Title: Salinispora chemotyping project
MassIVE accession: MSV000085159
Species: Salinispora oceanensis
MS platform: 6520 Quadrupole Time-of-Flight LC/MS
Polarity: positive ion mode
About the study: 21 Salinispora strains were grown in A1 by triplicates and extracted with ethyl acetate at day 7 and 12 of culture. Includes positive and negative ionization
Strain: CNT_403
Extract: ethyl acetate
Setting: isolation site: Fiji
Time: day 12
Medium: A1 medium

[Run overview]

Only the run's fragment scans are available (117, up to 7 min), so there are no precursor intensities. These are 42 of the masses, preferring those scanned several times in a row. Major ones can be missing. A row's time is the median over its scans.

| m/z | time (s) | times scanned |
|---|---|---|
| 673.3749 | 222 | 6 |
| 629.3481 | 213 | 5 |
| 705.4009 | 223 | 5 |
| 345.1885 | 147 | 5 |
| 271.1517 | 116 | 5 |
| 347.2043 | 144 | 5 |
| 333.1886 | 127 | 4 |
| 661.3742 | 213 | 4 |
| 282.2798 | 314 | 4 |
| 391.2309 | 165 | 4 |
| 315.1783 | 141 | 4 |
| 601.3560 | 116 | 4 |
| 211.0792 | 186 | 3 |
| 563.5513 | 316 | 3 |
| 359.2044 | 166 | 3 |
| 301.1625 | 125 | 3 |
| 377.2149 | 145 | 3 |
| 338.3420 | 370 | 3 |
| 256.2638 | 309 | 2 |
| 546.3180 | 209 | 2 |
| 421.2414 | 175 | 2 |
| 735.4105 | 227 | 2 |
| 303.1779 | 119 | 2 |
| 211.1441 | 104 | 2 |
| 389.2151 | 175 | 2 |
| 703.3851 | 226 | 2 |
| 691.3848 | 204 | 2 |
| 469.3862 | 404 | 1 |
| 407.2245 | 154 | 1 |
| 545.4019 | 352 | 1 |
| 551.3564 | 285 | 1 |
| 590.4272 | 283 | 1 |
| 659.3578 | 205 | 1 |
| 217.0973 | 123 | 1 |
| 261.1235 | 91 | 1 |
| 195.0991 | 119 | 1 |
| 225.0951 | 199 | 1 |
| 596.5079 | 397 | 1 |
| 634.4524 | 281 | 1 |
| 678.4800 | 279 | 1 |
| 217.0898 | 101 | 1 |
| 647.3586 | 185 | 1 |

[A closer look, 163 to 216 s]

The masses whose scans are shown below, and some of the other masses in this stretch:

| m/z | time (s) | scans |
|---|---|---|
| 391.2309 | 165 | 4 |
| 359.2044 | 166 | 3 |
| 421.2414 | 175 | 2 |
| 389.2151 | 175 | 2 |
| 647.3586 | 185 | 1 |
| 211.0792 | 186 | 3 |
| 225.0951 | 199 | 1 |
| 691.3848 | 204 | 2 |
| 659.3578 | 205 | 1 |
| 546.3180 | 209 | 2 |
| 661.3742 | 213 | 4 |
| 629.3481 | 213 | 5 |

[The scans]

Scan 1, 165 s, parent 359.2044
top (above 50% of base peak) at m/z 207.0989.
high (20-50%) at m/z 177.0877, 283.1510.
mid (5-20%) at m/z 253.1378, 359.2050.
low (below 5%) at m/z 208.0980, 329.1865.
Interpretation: Composition C14H27N6O5+; not identified further. Class: Organonitrogen compounds.
Peak assignments:
  207.0989 = C10H13N3O2+•
  208.0980 = C11H14NO3+
  283.1510 = C11H19N6O3+ (C3H8O2 lost)
  359.2050 = precursor

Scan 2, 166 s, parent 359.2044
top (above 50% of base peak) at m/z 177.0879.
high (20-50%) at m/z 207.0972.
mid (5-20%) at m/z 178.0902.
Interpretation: Composition C14H27N6O5+; not identified further. Class: Organonitrogen compounds. This scan alone may not settle the call.
Peak assignments:
  207.0972 = C7H15N2O5+

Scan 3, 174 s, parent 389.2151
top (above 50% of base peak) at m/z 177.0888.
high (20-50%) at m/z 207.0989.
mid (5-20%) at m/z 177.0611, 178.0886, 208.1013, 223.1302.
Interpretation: C15H29N6O6+; most likely C15H28N6O6 as [M+H]+. No structure assigned.
Peak assignments:
  177.0611 = C4H9N4O4+
  177.0888 = C7H9N6+
  207.0989 = C8H11N6O+
  223.1302 = C9H15N6O+
Candidates for C15H28N6O6 [M+H]+, with the chance of each:
  0.10 COCN(COC)c1nc(N(COC)COC)nc(N2COC(C)OC2)n1
  0.03 COCN(COC)c1nc(N(COC)COC)nc(N(COC)C(C)=O)n1 (in silico)
  0.87 not listed

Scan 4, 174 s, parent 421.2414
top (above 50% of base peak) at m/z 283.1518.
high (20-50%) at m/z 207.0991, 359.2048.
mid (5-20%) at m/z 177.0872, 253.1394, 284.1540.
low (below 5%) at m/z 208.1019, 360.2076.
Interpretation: [M+H]+ of C16H32N6O7, probably COCOCN(COC)c1nc(N(COC)COC)nc(N(COC)COC)n1. Class: Organonitrogen compounds.
Peak assignments:
  207.0991 = C8H11N6O+
  253.1394 = C9H21N2O6+
  359.2048 = C14H27N6O5+ (*CN(COC)c1nc(N(COC)COC)nc(N(COC)COC)n1)
Candidates for C16H32N6O7 [M+H]+, with the chance of each:
  0.74 COCOCN(COC)c1nc(N(COC)COC)nc(N(COC)COC)n1
  0.26 not listed

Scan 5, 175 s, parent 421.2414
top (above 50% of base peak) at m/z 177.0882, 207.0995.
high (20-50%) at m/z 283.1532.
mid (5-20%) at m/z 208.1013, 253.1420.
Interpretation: [M+H]+ of C16H32N6O7, probably COCOCN(COC)c1nc(N(COC)COC)nc(N(COC)COC)n1. Class: Organonitrogen compounds.
Peak assignments:
  177.0882 = C7H9N6+
  207.0995 = C8H11N6O+
Candidates for C16H32N6O7 [M+H]+, with the chance of each:
  0.76 COCOCN(COC)c1nc(N(COC)COC)nc(N(COC)COC)n1
  0.24 not listed

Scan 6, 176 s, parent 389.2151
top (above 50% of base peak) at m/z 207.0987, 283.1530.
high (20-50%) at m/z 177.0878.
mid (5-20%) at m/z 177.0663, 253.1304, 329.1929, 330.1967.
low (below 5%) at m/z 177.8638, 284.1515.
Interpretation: C15H29N6O6+; most likely C15H28N6O6 as [M+H]+. No structure assigned.
Peak assignments:
  177.0663 = C9H9N2O2+
  283.1530 = C13H21N3O4+•
  329.1929 = C13H25N6O4+ (C2H4O2 lost)
Candidates for C15H28N6O6 [M+H]+, with the chance of each:
  0.09 COCN(COC)c1nc(N(COC)COC)nc(N2COC(C)OC2)n1
  0.06 COCN(CC=O)c1nc(N(COC)COC)nc(N(COC)COC)n1
  0.85 not listed

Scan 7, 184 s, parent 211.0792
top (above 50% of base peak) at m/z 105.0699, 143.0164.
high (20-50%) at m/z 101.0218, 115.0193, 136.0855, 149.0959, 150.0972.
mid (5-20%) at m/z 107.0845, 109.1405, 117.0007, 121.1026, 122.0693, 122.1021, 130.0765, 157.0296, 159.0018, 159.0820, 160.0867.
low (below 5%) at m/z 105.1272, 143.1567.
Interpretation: C11H15O2S+; most likely C11H14O2S as [M+H]+. No structure assigned.
Peak assignments:
  105.0699 = C8H9+
  107.0845 = C8H11+
  117.0007 = C4H5O2S+ (C7H10 lost)
  130.0765 = C10H10+•
  143.0164 = C6H7O2S+ (C5H8 lost)
  149.0959 = C10H13O+ (CH2OS lost)
Candidates for C11H14O2S [M+H]+, with the chance of each:
  0.34 Lopac-T-9567, C=CC(C)=CC1(C)SC(=O)C(C)=C1O
  0.66 not listed

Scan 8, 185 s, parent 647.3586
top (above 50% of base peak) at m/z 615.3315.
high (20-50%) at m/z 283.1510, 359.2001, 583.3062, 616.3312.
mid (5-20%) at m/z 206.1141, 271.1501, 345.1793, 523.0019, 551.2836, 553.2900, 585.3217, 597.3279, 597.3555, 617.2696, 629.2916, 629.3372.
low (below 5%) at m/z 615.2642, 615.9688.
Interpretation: Best ion formula, uncertain: C40H47N4O4+.
Peak assignments:
  206.1141 = C7H16N3O4+
  271.1501 = C12H21N3O4+•
  283.1510 = C13H21N3O4+•
  345.1793 = C19H25N2O4+
  359.2001 = C25H27O2+
  551.2836 = C37H35N4O+
  553.2900 = C34H39N3O4+•
  583.3062 = C38H39N4O2+
  585.3217 = C38H41N4O2+ (C2H6O2 lost)
  615.3315 = C39H43N4O3+ (CH4O lost)
Candidates for C40H46N4O4 [M+H]+, with the chance of each:
  0.13 CCC12C=CCN3CCC4(c5ccccc5NC45OC4(CC)CC67CC(C(=O)OC)=C8Nc9ccccc9C8(CCN6C4C5C1)C7O)C32
  0.03 CCC12CC34CC(C(=O)OC)=C5Nc6ccccc6C56CCN3C1C1CC3(C(C)O)CCCN5CCC7(c8ccccc8N(C64)C17O2)C53 (in silico)
  0.84 not listed

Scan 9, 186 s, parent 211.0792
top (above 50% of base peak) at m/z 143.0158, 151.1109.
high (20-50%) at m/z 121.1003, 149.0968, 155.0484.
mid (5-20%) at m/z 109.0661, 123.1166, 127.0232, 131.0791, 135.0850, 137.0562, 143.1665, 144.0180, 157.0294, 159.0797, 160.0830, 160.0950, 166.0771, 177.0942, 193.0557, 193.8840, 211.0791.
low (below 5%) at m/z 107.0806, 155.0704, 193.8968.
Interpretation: Best ion formula, uncertain: C11H15O2S+.
Peak assignments:
  121.1003 = C9H13+ (C2H2O2S lost)
  123.1166 = C9H15+ (C2O2S lost)
  143.0158 = C6H7O2S+ (C5H8 lost)
  149.0968 = C10H13O+ (CH2OS lost)
  151.1109 = C10H15O+ (COS lost)
  159.0797 = C11H11O+
  211.0791 = precursor
Candidates for C11H14O2S [M+H]+, with the chance of each:
  0.25 Lopac-T-9567, C=CC(C)=CC1(C)SC(=O)C(C)=C1O
  0.75 not listed

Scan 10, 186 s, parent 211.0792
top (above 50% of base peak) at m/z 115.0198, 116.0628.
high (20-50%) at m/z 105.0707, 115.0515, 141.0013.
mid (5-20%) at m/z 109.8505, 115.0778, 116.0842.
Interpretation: Best ion formula, uncertain: C11H15O2S+. This scan alone may not settle the call.
Peak assignments:
  105.0707 = C8H9+
  115.0198 = C5H7OS+ (C6H8O lost)
  116.0628 = C9H8+•
  141.0013 = C6H5O2S+ (C5H10 lost)
Candidates for C11H14O2S [M+H]+, with the chance of each:
  0.21 Lopac-T-9567, C=CC(C)=CC1(C)SC(=O)C(C)=C1O
  0.79 not listed

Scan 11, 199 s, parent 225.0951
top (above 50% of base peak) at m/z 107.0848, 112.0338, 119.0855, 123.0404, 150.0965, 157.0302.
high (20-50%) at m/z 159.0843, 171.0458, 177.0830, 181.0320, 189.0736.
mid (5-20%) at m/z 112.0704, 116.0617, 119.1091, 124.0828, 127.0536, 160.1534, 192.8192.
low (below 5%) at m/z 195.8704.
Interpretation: Mass differences fit 2 H2O to 189.0736. By mass alone: 119.0855 C9H11+, 107.0848 C8H11+. No confident formula. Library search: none.

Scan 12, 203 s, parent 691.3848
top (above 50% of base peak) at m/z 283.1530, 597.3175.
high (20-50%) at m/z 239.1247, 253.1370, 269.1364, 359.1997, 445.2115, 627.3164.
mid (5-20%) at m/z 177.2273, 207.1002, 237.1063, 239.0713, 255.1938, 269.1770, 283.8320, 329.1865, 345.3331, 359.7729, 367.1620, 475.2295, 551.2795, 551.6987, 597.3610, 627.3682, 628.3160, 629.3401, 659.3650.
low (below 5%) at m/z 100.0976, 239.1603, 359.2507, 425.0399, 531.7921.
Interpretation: Best ion formula, uncertain: C42H51N4O5+. This scan alone may not settle the call.
Peak assignments:
  207.1002 = C12H15O3+
  239.0713 = C15H11O3+
  239.1247 = C11H17N3O3+•
  239.1603 = C9H23N2O5+
  329.1865 = C19H25N2O3+
  359.1997 = C25H27O2+
  359.2507 = C18H35N2O5+
  367.1620 = C21H23N2O4+
  445.2115 = C27H29N2O4+
  551.2795 = C36H39O5+
  597.3610 = C40H45N4O+ (C2H6O4 lost)
  627.3164 = C41H43N2O4+
  627.3682 = C41H47N4O2+ (CH2O2 + H2O lost)
  628.3160 = C40H42N3O4+
  629.3401 = C41H45N2O4+ (CH6N2O lost)

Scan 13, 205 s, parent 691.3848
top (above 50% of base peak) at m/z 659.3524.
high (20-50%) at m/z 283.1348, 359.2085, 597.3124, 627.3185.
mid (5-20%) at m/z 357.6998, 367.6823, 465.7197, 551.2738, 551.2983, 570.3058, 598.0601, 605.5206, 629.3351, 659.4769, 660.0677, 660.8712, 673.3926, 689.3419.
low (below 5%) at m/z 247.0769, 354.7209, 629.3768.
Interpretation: Best ion formula, uncertain: C42H51N4O5+. This scan alone may not settle the call.

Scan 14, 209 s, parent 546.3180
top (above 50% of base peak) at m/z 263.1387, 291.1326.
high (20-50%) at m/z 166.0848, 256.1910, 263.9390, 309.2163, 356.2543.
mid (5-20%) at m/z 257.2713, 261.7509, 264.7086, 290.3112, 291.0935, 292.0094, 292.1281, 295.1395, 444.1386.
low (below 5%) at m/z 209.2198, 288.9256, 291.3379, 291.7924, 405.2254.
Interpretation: Ranked ion formulas (unconfirmed): C27H49NO8P+ 0.08. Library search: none.

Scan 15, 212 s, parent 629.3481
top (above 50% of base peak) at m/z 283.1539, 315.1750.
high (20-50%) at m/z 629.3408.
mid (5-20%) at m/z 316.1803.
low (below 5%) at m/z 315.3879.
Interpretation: Possibly a dimer of the ion at 315.1750. Ranked ion formulas (unconfirmed): C39H49O7+ 0.19. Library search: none.

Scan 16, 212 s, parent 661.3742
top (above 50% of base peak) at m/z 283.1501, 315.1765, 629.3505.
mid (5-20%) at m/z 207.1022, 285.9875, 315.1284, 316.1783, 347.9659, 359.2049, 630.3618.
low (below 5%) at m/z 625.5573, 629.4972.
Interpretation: Best ion formula, uncertain: C40H53O8+. This scan alone may not settle the call.

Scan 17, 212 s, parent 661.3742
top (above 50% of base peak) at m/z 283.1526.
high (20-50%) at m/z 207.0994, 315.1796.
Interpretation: Best ion formula, uncertain: C40H53O8+.
Peak assignments:
  283.1526 = C15H23O5+
  315.1796 = C16H27O6+

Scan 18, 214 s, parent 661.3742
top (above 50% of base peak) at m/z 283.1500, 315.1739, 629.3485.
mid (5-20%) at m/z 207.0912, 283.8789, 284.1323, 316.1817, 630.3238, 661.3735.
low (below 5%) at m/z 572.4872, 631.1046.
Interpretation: Best ion formula, uncertain: C40H53O8+. This scan alone may not settle the call.
Peak assignments:
  315.1739 = C23H23O+
  316.1817 = C23H24O+•
  629.3485 = C39H49O7+ (CH4O lost)
  661.3735 = precursor

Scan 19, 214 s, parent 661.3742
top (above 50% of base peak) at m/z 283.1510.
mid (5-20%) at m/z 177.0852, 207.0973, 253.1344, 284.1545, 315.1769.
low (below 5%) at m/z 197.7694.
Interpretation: Best ion formula, uncertain: C40H53O8+. This scan alone may not settle the call. Much of the strong signal is not assigned to this ion.

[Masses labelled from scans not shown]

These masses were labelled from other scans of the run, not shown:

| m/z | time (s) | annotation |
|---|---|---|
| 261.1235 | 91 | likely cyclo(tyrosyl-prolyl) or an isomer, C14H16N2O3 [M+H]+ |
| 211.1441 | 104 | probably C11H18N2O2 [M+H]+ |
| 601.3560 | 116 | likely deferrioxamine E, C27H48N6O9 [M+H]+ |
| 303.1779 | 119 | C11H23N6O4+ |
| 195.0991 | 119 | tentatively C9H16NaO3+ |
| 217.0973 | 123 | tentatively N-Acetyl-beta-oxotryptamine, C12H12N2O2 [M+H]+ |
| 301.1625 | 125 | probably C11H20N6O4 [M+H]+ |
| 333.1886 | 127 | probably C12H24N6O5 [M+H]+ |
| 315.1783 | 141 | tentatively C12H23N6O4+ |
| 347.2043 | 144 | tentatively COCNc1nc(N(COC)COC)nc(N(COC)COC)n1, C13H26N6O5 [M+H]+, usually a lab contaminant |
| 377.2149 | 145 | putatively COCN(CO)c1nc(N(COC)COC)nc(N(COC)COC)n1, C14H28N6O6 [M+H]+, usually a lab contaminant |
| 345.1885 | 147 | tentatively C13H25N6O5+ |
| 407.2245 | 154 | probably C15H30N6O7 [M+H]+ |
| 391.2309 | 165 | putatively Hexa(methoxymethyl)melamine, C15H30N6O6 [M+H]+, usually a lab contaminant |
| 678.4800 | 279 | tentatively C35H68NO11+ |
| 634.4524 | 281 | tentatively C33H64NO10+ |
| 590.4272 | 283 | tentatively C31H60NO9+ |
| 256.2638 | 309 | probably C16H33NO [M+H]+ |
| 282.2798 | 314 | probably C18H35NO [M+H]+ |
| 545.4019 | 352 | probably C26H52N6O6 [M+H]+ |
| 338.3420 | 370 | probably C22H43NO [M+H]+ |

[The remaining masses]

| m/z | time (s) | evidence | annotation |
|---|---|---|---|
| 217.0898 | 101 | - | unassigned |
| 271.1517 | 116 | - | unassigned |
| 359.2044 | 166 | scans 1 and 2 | C14H27N6O5+ |
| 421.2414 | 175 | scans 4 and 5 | likely COCOCN(COC)c1nc(N(COC)COC)nc(N(COC)COC)n1, C16H32N6O7 [M+H]+, usually a lab contaminant |
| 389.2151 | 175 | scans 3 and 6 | probably C15H28N6O6 [M+H]+ |
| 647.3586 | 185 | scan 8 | tentatively C40H47N4O4+ |
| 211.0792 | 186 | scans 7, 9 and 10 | probably C11H14O2S [M+H]+ |
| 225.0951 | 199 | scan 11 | unassigned |
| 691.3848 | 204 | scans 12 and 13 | tentatively C42H51N4O5+ |
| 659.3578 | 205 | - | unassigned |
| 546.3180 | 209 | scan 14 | unassigned |
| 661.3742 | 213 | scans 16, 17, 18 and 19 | tentatively C40H53O8+ |
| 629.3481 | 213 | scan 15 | unassigned |
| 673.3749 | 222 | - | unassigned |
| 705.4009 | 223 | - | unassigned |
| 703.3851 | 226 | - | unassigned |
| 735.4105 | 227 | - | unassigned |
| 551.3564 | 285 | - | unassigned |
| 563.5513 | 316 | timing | probably [2M+H]+ of the molecule that gives 282.2798 (C18H35NO) |
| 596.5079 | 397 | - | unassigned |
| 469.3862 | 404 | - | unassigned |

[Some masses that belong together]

- At 314 s, 2 masses probably come from one molecule, C18H35NO: 282.2798 [M+H]+ and 563.5513 [2M+H]+.